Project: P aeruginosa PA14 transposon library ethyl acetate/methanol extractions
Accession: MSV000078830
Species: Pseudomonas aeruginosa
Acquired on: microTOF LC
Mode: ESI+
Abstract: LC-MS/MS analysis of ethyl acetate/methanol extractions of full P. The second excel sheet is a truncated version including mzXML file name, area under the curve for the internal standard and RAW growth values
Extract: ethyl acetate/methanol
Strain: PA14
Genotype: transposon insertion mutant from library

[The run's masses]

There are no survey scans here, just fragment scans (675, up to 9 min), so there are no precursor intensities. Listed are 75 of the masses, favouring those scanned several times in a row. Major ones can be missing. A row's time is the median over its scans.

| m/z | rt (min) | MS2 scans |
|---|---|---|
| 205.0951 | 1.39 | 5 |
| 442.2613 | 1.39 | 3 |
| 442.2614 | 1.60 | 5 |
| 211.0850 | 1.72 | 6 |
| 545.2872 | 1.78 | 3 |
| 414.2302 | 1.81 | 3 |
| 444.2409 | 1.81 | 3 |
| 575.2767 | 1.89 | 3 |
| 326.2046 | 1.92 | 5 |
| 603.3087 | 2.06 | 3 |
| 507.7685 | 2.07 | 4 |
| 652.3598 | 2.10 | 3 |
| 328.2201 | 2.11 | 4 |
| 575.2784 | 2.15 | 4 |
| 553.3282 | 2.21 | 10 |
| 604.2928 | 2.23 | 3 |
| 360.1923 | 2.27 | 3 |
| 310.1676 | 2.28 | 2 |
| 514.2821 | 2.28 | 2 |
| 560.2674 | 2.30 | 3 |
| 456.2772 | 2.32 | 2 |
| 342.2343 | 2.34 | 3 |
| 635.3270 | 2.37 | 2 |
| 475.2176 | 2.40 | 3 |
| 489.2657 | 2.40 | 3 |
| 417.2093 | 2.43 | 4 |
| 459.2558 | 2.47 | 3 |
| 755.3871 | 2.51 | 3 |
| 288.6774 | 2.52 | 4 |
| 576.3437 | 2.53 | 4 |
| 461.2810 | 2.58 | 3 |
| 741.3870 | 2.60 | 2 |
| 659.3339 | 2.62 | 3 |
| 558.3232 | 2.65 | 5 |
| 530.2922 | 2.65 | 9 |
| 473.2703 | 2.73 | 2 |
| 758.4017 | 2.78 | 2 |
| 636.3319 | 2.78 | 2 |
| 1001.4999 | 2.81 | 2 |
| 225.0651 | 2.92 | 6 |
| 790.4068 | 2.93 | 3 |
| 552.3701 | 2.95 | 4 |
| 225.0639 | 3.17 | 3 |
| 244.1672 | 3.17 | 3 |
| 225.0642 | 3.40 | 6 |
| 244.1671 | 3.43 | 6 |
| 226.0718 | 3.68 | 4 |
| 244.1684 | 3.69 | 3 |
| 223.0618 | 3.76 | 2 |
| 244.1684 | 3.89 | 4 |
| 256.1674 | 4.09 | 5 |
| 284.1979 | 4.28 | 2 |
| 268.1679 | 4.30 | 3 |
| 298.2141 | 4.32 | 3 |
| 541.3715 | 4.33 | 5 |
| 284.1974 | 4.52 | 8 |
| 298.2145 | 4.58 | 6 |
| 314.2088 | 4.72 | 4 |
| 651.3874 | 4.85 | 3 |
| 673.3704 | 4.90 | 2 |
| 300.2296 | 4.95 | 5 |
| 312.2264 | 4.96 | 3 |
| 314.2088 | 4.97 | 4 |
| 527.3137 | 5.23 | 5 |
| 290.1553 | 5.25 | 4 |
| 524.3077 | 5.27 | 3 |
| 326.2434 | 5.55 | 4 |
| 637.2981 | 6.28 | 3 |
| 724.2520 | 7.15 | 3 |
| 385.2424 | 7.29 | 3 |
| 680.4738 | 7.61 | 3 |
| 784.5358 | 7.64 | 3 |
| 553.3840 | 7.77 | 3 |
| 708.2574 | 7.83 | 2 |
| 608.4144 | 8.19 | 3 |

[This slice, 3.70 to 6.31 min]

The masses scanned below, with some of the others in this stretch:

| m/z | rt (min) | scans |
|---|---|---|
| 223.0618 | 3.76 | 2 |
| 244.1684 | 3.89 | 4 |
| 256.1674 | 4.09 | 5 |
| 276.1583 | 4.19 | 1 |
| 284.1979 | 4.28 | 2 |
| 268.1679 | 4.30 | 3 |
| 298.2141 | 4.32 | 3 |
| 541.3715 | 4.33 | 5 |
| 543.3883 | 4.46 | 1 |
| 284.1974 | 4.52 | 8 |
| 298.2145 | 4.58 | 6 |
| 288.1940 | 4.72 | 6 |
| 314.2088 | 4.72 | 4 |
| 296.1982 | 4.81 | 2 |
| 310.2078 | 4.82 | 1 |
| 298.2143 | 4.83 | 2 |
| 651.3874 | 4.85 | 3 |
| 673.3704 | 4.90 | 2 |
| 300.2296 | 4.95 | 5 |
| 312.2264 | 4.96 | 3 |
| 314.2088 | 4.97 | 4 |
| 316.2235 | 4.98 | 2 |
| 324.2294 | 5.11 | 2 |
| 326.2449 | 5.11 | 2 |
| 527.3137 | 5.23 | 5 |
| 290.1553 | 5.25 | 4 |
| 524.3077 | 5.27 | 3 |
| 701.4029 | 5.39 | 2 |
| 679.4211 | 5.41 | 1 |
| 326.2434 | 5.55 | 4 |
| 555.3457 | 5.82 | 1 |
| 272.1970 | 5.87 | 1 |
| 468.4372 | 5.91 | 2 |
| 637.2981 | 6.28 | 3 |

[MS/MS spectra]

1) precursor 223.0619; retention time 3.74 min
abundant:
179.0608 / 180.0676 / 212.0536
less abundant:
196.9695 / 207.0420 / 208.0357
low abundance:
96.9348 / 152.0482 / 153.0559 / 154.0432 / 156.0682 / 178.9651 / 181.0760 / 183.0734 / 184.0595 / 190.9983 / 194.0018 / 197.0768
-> Probably not a sample metabolite as such: calcium adduct ion, CaC10H15O3+. This scan alone may not settle the call.

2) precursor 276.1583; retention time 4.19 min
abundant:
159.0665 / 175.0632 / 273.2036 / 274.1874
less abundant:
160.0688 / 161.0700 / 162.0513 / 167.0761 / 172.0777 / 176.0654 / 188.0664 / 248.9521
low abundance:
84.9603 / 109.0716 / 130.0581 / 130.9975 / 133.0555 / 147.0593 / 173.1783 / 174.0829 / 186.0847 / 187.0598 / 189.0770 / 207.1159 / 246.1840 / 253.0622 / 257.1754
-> Ion formula probably C16H22NO3+. This scan alone may not settle the call. Some main peaks are unassigned, so the spectrum may be mixed.

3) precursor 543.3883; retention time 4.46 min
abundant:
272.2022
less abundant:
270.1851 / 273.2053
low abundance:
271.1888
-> Ion formula probably C36H51N2O2+.
Peak formulas, by exact mass: m/z 270.1851 C18H24NO+; m/z 272.2022 C18H26NO+

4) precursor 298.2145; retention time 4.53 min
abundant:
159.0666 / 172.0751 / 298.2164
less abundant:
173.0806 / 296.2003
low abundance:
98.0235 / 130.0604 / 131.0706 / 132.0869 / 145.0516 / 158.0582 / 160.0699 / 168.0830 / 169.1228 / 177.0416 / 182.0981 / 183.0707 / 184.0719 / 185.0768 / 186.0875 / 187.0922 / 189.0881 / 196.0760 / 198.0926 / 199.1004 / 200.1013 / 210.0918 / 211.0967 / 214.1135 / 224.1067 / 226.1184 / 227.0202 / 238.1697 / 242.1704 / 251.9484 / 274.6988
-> Tentatively CCCCCCCCC=CCc1cc(=O)c2ccccc2[nH]1 or a related isomer (C20H27NO, [M+H]+).
Peak formulas, by exact mass: m/z 158.0582 C10H8NO+; m/z 172.0751 C11H10NO+; m/z 198.0926 C13H12NO+; m/z 298.2164 precursor

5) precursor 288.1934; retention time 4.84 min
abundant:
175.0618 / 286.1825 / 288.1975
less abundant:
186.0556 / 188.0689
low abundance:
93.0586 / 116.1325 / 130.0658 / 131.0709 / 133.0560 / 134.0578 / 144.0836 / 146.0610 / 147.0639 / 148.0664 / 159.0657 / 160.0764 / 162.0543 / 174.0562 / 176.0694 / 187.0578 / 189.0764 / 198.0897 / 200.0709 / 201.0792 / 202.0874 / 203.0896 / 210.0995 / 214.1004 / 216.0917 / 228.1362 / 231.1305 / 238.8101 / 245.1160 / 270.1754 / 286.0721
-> Ion formula probably C18H26NO2+.

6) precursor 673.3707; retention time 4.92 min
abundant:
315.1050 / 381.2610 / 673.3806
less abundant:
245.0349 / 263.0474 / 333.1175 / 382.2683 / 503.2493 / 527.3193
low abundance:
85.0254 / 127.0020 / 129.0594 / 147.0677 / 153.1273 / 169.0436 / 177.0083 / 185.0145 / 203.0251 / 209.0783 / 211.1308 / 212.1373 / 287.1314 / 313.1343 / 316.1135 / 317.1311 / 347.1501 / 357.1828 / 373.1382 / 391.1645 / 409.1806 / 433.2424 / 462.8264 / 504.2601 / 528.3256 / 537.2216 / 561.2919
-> Tentatively Rha-Rha-C10-C10, CCCCCCCC(CC(=O)O)OC(=O)CC(CCCCCCC)OC1OC(C)C(O)C(O)C1OC1OC(C)C(O)C(O)C1O or a related isomer (C32H58O13, [M+Na]+). Likely class: Fatty Acyls.
Peak formulas, by exact mass: m/z 85.0254 C2H6NaO2+; m/z 153.1273 C10H17O+; m/z 409.1806 C19H30NaO8+; m/z 527.3193 C26H48NaO9+; m/z 673.3806 precursor

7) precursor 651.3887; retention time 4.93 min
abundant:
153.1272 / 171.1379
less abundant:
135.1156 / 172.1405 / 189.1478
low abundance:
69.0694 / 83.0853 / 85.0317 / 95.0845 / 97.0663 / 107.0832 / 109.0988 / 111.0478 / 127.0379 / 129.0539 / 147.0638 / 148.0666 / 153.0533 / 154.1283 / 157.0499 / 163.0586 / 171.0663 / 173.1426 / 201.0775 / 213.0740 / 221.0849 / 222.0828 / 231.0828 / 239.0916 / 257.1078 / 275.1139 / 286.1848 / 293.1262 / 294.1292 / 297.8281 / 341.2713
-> Appears at about the same time as scan 6, and together they fit one molecule, C32H58O13, as [M+Na]+ there and [M+H]+ here. Tentatively Rha-Rha-C10-C10, CCCCCCCC(CC(=O)O)OC(=O)CC(CCCCCCC)OC1OC(C)C(O)C(O)C1OC1OC(C)C(O)C(O)C1O or a related isomer (C32H58O13, [M+H]+). Likely class: Fatty Acyls.
Peak formulas, by exact mass: m/z 97.0663 C6H9O+; m/z 129.0539 C6H9O3+; m/z 135.1156 C10H15+; m/z 153.0533 C8H9O3+; m/z 153.1272 C10H17O+; m/z 171.1379 C10H19O2+; m/z 189.1478 C10H21O3+; m/z 239.0916 C12H15O5+; m/z 275.1139 C12H19O7+; m/z 293.1262 C12H21O8+

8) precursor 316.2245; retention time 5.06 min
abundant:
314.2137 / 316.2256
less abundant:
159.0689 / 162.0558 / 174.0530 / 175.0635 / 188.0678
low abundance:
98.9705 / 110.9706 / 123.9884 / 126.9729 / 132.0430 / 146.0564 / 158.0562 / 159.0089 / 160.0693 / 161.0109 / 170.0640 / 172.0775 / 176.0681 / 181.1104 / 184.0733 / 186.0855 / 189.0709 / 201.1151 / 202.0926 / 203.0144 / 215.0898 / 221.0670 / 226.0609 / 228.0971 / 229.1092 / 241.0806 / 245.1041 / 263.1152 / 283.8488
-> Ion C20H30NO2+, likely [M+H]+ of C20H29NO2; structure open.

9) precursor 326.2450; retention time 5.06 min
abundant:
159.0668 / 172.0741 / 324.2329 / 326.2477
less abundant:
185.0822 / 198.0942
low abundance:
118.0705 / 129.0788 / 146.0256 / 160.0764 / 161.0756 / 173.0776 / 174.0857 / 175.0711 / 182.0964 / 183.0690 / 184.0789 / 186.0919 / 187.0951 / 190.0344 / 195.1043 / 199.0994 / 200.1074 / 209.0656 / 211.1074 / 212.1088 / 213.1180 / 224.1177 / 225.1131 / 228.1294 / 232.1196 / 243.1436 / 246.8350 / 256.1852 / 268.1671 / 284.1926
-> Ion C22H32NO+, likely [M+H]+ of C22H31NO; structure open. Likely class: Quinolines and derivatives.
Peak formulas, by exact mass: m/z 160.0764 C10H10NO+; m/z 172.0741 C11H10NO+; m/z 182.0964 C13H12N+; m/z 186.0919 C12H12NO+; m/z 200.1074 C13H14NO+; m/z 212.1088 C14H14NO+; m/z 268.1671 C18H22NO+; m/z 326.2477 precursor

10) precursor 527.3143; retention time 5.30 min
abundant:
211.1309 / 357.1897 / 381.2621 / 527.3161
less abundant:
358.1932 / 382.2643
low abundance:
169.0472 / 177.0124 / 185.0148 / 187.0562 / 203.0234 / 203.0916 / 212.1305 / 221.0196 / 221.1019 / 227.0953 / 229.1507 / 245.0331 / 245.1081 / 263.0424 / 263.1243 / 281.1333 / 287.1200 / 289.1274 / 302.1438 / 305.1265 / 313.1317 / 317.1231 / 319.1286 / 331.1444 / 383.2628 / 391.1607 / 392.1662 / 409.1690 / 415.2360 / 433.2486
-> Likely Rha-C10-C10, CCCCCCCC(CC(=O)O)OC(=O)CC(CCCCCCC)OC1OC(C)C(O)C(O)C1O or a close isomer (C26H48O9, [M+Na]+).
Peak formulas, by exact mass: m/z 203.0916 C9H15O5+; m/z 263.1243 C13H20NaO4+; m/z 305.1265 C13H21O8+; m/z 381.2621 C20H38NaO5+; m/z 383.2628 C18H39O8+; m/z 415.2360 C21H35O8+; m/z 527.3161 precursor

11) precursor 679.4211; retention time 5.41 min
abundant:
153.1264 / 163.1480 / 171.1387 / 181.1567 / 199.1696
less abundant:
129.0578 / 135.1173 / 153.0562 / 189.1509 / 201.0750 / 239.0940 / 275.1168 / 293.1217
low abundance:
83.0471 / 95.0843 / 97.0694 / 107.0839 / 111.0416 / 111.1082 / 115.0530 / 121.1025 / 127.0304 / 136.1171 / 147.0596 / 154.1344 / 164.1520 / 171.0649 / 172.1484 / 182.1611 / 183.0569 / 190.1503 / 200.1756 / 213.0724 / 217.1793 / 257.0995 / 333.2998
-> Tentatively CCCCCCCCCC(CC(=O)OC(CCCCCCC)CC(=O)O)OC1OC(C)C(O)C(O)C1OC1OC(C)C(O)C(O)C1O or a related isomer (C34H62O13, [M+H]+). Likely class: Fatty Acyls.
Peak formulas, by exact mass: m/z 95.0843 C7H11+; m/z 107.0839 C8H11+; m/z 121.1025 C9H13+; m/z 135.1173 C10H15+; m/z 153.0562 C8H9O3+; m/z 153.1264 C10H17O+; m/z 163.1480 C12H19+; m/z 171.0649 C8H11O4+; m/z 171.1387 C10H19O2+; m/z 181.1567 C12H21O+; m/z 199.1696 C12H23O2+; m/z 201.0750 C9H13O5+; m/z 217.1793 C12H25O3+; m/z 239.0940 C12H15O5+; m/z 257.0995 C12H17O6+; m/z 293.1217 C12H21O8+
Chance of each structure for C34H62O13 [M+H]+: CCCCCCCCCC(CC(=O)OC(CCCCCCC)CC(=O)O)OC1OC(C)C(O)C(O)C1OC1OC(C)C(O)C(O)C1O 0.18; CCCCCCCCCC(CC(=O)O)OC(=O)CC(CCCCCCC)OC1OC(C)C(O)C(O)C1OC1OC(C)C(O)C(O)C1O 0.14; none of these 0.68

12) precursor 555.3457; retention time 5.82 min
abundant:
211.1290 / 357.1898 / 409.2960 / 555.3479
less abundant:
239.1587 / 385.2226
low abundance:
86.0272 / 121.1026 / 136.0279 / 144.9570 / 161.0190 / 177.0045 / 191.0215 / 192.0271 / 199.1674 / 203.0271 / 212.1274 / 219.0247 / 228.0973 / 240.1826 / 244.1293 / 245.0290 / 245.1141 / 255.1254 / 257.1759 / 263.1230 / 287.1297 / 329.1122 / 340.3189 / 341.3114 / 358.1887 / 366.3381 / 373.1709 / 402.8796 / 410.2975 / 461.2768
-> Tentatively CCCCCCCCCC(CC(=O)O)OC(=O)CC(CCCCCCC)OC1OC(C)C(O)C(O)C1O or a related isomer (C28H52O9, [M+Na]+).
Peak formulas, by exact mass: m/z 121.1026 C9H13+; m/z 177.0045 C5H5O7+; m/z 199.1674 C12H23O2+; m/z 211.1290 C10H20NaO3+; m/z 255.1254 C13H19O5+; m/z 257.1759 C14H25O4+; m/z 263.1230 C13H20NaO4+; m/z 287.1297 C17H19O4+; m/z 555.3479 precursor
Chance of each structure for C28H52O9 [M+Na]+: CCCCCCCCCC(CC(=O)O)OC(=O)CC(CCCCCCC)OC1OC(C)C(O)C(O)C1O 0.33; CCCCCCCCCC(CC(=O)OC(CCCCCCC)CC(=O)O)OC1OC(C)C(O)C(O)C1O 0.13; none of these 0.54

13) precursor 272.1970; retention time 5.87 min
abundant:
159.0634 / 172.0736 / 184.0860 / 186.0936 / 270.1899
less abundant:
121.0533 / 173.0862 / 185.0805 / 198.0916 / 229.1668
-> Probably not a sample metabolite as such: magnesium adduct ion, MgC13H27N3Na+. This scan alone may not settle the call.

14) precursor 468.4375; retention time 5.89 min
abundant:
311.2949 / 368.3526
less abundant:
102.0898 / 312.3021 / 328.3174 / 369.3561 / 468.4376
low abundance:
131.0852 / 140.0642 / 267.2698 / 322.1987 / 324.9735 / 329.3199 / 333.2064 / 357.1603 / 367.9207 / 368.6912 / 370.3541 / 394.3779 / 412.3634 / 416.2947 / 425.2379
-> Tentatively CCCCCCCCCCCCCCCCCC(=O)OCCN1C(C)(C)CC(O)CC1(C)C or a related isomer (C29H57NO3, [M+H]+). Likely class: Fatty Acyls.
Peak formulas, by exact mass: m/z 102.0898 C5H12NO+; m/z 267.2698 C18H35O+; m/z 311.2949 C20H39O2+; m/z 328.3174 C20H42NO2+; m/z 368.3526 C23H46NO2+; m/z 468.4376 precursor

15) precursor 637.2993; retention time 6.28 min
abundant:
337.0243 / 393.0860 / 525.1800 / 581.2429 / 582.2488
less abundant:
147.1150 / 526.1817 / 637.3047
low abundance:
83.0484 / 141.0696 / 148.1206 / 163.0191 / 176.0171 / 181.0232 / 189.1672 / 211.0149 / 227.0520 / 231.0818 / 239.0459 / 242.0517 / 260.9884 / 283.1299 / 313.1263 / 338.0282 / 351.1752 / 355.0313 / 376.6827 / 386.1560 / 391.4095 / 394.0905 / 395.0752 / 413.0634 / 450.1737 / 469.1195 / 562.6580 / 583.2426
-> Ion formula probably C33H51O8P2+.
Peak formulas, by exact mass: m/z 147.1150 C11H15+; m/z 393.0860 C15H23O8P2+; m/z 469.1195 C21H27O8P2+; m/z 525.1800 C25H35O8P2+; m/z 581.2429 C29H43O8P2+; m/z 637.3047 precursor
Chance of each structure for C33H50O8P2 [M+H]+: CC(C)(C)c1ccc(OP2(=O)OCC3(CO2)COP(=O)(Oc2ccc(C(C)(C)C)cc2C(C)(C)C)OC3)c(C(C)(C)C)c1 0.47; none of these 0.53

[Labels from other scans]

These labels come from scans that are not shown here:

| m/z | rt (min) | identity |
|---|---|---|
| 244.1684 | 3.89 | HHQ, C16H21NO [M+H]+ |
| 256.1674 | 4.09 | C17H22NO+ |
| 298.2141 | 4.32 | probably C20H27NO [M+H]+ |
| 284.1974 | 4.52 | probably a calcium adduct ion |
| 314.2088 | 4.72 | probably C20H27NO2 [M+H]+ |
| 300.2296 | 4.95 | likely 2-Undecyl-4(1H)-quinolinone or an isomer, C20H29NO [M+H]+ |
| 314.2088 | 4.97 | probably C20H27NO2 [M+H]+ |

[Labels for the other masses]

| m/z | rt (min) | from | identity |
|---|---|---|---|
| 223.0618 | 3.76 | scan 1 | probably a calcium adduct ion |
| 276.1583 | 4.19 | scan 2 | tentatively C16H22NO3+ (the spectrum may be mixed) |
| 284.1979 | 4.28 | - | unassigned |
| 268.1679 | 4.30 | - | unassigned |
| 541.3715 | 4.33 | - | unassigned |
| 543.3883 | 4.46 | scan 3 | tentatively C36H51N2O2+ |
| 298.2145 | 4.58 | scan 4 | tentatively CCCCCCCCC=CCc1cc(=O)c2ccccc2[nH]1 or an isomer, C20H27NO [M+H]+ |
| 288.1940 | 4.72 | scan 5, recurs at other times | tentatively C18H26NO2+ (perhaps background, or a peak's tail) |
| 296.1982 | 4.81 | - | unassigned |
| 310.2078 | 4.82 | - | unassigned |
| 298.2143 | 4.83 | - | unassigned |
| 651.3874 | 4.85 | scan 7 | tentatively Rha-Rha-C10-C10 or an isomer, C32H58O13 [M+H]+ |
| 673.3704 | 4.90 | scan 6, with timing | probably [M+Na]+ of the molecule that gives 651.3874 (tentatively Rha-Rha-C10-C10 or an isomer) |
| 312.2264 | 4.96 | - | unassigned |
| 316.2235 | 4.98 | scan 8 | probably C20H29NO2 [M+H]+ |
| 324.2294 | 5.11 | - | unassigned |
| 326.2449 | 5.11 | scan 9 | probably C22H31NO [M+H]+ |
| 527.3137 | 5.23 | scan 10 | likely Rha-C10-C10 or an isomer, C26H48O9 [M+Na]+ |
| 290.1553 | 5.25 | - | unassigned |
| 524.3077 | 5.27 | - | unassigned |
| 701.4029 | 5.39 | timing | probably [M+Na]+ of the molecule that gives 679.4211 (C34H62O13) |
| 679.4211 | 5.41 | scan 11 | tentatively CCCCCCCCCC(CC(=O)OC(CCCCCCC)CC(=O)O)OC1OC(C)C(O)C(O)C1OC1OC(C)C(O)C(O)C1O or an isomer, C34H62O13 [M+H]+ |
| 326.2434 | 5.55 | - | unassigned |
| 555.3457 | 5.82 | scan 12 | tentatively CCCCCCCCCC(CC(=O)O)OC(=O)CC(CCCCCCC)OC1OC(C)C(O)C(O)C1O or an isomer, C28H52O9 [M+Na]+ |
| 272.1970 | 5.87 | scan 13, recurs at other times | probably a magnesium adduct ion (perhaps background, or a peak's tail) |
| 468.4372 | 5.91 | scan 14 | tentatively CCCCCCCCCCCCCCCCCC(=O)OCCN1C(C)(C)CC(O)CC1(C)C or an isomer, C29H57NO3 [M+H]+, usually a lab contaminant |
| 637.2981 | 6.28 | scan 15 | tentatively C33H51O8P2+ |

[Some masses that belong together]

- At 4.85 min, 2 masses probably come from one molecule, tentatively Rha-Rha-C10-C10 or an isomer (C32H58O13): 651.3874 [M+H]+ and 673.3704 [M+Na]+.
- At 5.41 min, 2 masses probably come from one molecule, tentatively CCCCCCCCCC(CC(=O)OC(CCCCCCC)CC(=O)O)OC1OC(C)C(O)C(O)C1OC1OC(C)C(O)C(O)C1O or an isomer (C34H62O13): 679.4211 [M+H]+ and 701.4029 [M+Na]+.